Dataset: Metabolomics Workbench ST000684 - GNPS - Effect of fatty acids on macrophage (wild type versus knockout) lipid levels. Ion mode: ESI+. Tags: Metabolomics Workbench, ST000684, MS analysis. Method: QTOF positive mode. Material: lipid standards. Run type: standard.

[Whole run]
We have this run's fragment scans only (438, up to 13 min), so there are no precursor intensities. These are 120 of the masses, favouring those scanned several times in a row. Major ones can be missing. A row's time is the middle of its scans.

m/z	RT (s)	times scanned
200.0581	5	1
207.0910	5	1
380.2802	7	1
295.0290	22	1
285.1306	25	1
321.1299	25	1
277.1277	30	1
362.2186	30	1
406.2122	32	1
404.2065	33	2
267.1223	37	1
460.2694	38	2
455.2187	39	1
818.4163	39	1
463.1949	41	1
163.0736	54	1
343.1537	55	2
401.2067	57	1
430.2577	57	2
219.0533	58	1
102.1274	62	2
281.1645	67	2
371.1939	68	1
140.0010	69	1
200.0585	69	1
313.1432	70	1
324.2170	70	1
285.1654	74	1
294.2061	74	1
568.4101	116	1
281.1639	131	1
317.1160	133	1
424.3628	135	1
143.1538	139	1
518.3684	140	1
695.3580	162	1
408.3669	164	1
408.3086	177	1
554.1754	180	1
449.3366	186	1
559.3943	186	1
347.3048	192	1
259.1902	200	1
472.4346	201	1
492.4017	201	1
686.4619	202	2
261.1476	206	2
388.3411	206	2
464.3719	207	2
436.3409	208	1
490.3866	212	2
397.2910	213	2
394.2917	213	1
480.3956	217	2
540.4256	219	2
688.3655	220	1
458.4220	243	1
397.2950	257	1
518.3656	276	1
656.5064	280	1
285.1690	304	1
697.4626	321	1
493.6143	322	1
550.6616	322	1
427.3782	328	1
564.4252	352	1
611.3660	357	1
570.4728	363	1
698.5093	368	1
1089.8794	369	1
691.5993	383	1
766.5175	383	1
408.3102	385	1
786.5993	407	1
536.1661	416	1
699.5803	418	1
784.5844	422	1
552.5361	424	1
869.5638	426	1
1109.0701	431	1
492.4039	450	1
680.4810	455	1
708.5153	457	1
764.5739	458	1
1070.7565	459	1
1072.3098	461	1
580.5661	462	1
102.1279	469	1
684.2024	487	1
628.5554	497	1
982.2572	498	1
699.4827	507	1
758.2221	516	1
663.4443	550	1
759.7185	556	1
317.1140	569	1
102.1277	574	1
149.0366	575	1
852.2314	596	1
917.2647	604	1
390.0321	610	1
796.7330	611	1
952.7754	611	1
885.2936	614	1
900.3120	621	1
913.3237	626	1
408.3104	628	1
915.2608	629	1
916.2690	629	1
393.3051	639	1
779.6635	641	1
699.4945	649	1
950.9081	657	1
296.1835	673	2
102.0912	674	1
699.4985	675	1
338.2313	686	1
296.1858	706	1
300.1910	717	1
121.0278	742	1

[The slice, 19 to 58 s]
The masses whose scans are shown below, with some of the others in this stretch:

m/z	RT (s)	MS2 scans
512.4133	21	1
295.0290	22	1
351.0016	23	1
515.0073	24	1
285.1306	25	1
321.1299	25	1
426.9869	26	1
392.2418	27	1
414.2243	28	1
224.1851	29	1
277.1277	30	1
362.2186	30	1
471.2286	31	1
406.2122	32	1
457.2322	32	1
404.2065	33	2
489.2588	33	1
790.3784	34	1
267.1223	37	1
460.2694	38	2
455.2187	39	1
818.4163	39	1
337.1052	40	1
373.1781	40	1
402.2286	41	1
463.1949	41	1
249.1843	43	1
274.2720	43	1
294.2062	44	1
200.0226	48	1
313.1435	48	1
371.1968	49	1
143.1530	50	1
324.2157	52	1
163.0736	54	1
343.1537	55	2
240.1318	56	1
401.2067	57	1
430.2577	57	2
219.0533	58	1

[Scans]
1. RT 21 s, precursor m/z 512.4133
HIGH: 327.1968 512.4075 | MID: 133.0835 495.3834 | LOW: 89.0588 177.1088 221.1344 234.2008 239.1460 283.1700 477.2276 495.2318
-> Losses from the precursor: NH3 to 495.3834. Low-mass fragments fit 89.0588 C4H9O2+.

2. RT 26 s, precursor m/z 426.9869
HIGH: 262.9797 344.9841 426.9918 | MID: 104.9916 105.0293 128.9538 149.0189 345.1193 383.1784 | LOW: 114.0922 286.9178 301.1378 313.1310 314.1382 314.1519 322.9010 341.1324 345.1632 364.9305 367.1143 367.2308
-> Reads as inorganic or metal-containing ion.

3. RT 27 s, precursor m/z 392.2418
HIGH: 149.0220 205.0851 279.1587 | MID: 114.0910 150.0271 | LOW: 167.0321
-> Composition C20H35NNaO5+; not identified further. Another ion of the same compound would help confirm this.

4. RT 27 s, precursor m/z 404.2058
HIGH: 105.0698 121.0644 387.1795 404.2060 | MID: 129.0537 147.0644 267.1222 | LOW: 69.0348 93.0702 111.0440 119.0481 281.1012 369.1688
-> Ion C22H30NO6+, likely [M+NH4]+ of C22H26O6; structure open.
Chance of each structure for C22H26O6 [M+NH4]+:
- Cc1ccc(C2OC3COC(c4ccc(C)cc4)OC3C(C(O)CO)O2)cc1, p=0.47
- Cc1cccc(C2OC3COC(c4cccc(C)c4)OC3C(C(O)CO)O2)c1, p=0.06
- Cc1ccccc1C1OC2COC(c3ccccc3C)OC2C(C(O)CO)O1, p=0.05
- Cc1ccc(C2OCC(C3OC(c4ccc(C)cc4)OC3C(O)CO)O2)cc1, p=0.04
- not listed, p=0.38

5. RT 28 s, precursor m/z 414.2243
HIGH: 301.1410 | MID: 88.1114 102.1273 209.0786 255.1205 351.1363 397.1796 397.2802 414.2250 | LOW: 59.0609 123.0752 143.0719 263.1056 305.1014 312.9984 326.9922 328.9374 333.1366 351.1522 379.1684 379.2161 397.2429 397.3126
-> Low-mass fragments fit 102.1273 C6H16N+, 88.1114 C5H14N+.

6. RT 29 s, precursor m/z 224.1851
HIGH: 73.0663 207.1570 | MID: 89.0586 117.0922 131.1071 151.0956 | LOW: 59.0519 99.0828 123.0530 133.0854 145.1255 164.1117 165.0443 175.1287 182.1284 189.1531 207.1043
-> Best ion formula, uncertain: C10H26NO4+. This spectrum alone may not be enough to confirm it.

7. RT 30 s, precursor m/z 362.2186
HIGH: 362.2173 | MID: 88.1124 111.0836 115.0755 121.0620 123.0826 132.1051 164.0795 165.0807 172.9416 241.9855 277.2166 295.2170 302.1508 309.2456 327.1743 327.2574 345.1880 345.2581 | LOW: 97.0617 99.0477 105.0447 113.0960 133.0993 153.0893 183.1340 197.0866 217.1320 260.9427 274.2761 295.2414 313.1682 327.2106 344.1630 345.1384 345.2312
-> Low-mass fragments fit 105.0447 C6H5N2+, 88.1124 C5H14N+.

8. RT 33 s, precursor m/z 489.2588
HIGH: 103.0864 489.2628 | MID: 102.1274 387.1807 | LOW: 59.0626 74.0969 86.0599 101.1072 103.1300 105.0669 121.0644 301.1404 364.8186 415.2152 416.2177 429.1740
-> Low-mass fragments fit 103.0864 C4H11N2O+, 102.1274 C6H16N+, 74.0969 C4H12N+. Ranked ion formulas (unconfirmed): C26H37N2O7+ 0.22.

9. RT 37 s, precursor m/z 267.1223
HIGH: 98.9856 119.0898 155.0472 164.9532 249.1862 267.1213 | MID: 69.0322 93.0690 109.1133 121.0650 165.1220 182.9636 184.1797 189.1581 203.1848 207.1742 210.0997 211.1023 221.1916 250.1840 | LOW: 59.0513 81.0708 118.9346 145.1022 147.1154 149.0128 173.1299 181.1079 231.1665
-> Losses from the precursor: C6H10O4 to 121.0650. Low-mass fragments fit 165.1220 C6H17N2O3+.

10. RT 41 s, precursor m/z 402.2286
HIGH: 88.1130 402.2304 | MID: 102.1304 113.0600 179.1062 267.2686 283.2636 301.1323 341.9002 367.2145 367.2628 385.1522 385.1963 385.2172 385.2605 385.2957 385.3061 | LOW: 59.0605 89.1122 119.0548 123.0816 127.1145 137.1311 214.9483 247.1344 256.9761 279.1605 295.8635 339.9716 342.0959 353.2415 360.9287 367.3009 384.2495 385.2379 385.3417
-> Low-mass fragments fit 113.0600 C6H9O2+, 88.1130 C5H14N+. Ranked ion formulas (unconfirmed): C23H32NO5+ 0.22.

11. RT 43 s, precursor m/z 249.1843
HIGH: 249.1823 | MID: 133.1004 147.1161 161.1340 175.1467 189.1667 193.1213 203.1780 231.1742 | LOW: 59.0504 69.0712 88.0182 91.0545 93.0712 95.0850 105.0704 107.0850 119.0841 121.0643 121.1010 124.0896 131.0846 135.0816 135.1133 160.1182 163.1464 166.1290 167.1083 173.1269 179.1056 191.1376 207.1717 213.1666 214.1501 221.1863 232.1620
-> Losses from the precursor: H2O to 231.1742, CH2O2 to 203.1780, C4H8 to 193.1213. Low-mass fragments fit 147.1161 C11H15+, 133.1004 C10H13+, 121.1010 C9H13+, 107.0850 C8H11+, 95.0850 C7H11+. Ranked ion formulas (unconfirmed): C16H25O2+ 0.94.

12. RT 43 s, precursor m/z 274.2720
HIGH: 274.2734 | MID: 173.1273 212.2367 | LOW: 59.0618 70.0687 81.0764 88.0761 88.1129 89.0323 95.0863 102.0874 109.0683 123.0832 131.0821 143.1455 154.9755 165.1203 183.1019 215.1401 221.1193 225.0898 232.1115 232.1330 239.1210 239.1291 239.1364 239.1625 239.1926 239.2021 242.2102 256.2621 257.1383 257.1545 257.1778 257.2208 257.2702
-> Losses from the precursor: H2O to 256.2621. Best ion formula, uncertain: C16H36NO2+. A better scan would help confirm this.

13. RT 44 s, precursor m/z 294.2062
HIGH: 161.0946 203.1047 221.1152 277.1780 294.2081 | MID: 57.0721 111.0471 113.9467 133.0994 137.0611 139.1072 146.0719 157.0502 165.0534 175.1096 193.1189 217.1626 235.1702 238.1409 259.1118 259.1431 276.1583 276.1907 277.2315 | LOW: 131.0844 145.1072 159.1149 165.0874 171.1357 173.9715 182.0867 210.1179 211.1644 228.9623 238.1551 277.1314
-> Losses from the precursor: NH3 to 277.1780. Best ion formula, uncertain: C17H28NO3+. A better scan would help confirm this.

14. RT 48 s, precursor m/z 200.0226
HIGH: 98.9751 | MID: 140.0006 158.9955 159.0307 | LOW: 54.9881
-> Reads as calcium adduct ion (CaC6H10NO4+).

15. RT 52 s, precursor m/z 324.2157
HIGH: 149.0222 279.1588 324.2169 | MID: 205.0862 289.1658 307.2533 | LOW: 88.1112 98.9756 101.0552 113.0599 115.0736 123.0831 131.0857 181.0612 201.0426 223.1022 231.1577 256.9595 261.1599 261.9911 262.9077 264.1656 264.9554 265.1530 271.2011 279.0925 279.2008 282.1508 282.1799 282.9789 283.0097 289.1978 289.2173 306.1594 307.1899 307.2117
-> Peaks explained: 279.1588 C16H23O4+, 149.0222 C8H5O3+. Composition C18H30NO4+; not identified further. Likely class: Benzene and substituted derivatives.

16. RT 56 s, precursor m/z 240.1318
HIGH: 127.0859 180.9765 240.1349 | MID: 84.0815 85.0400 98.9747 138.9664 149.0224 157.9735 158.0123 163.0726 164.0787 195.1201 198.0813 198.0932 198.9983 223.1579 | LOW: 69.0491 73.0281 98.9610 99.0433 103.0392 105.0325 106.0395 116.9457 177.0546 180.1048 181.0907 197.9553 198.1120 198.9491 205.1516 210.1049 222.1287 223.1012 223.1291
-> Low-mass fragments fit 103.0392 C4H7O3+, 85.0400 C3H5N2O+, 84.0815 C5H10N+, 73.0281 C3H5O2+.

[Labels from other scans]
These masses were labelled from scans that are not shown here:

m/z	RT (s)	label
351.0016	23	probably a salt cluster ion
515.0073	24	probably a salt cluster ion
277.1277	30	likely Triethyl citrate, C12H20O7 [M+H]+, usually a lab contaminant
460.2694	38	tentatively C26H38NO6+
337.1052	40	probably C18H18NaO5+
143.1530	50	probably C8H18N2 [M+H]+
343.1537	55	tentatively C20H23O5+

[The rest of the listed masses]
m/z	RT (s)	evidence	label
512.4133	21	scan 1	unassigned
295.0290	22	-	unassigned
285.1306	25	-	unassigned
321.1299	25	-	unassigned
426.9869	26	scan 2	probably an inorganic or metal-containing ion
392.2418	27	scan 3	probably C20H35NNaO5+
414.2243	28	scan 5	unassigned
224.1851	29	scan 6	tentatively C10H26NO4+
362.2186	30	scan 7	unassigned
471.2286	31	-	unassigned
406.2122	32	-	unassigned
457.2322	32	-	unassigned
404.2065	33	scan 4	probably C22H26O6 [M+NH4]+
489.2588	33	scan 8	unassigned
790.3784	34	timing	probably [2M+NH4]+ of the molecule that gives 404.2065 (C22H26O6)
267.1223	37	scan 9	unassigned
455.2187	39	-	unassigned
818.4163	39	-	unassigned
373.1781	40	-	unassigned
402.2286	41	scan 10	unassigned
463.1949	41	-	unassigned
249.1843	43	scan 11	unassigned
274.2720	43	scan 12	tentatively C16H36NO2+
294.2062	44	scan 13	tentatively C17H28NO3+
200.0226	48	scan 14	probably a calcium adduct ion
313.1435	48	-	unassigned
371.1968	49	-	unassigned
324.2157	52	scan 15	C18H30NO4+
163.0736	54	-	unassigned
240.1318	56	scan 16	unassigned
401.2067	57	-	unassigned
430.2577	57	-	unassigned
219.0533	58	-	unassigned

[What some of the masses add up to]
- At 33 s, 2 masses probably come from one molecule, C22H26O6: 404.2065 [M+NH4]+ and 790.3784 [2M+NH4]+.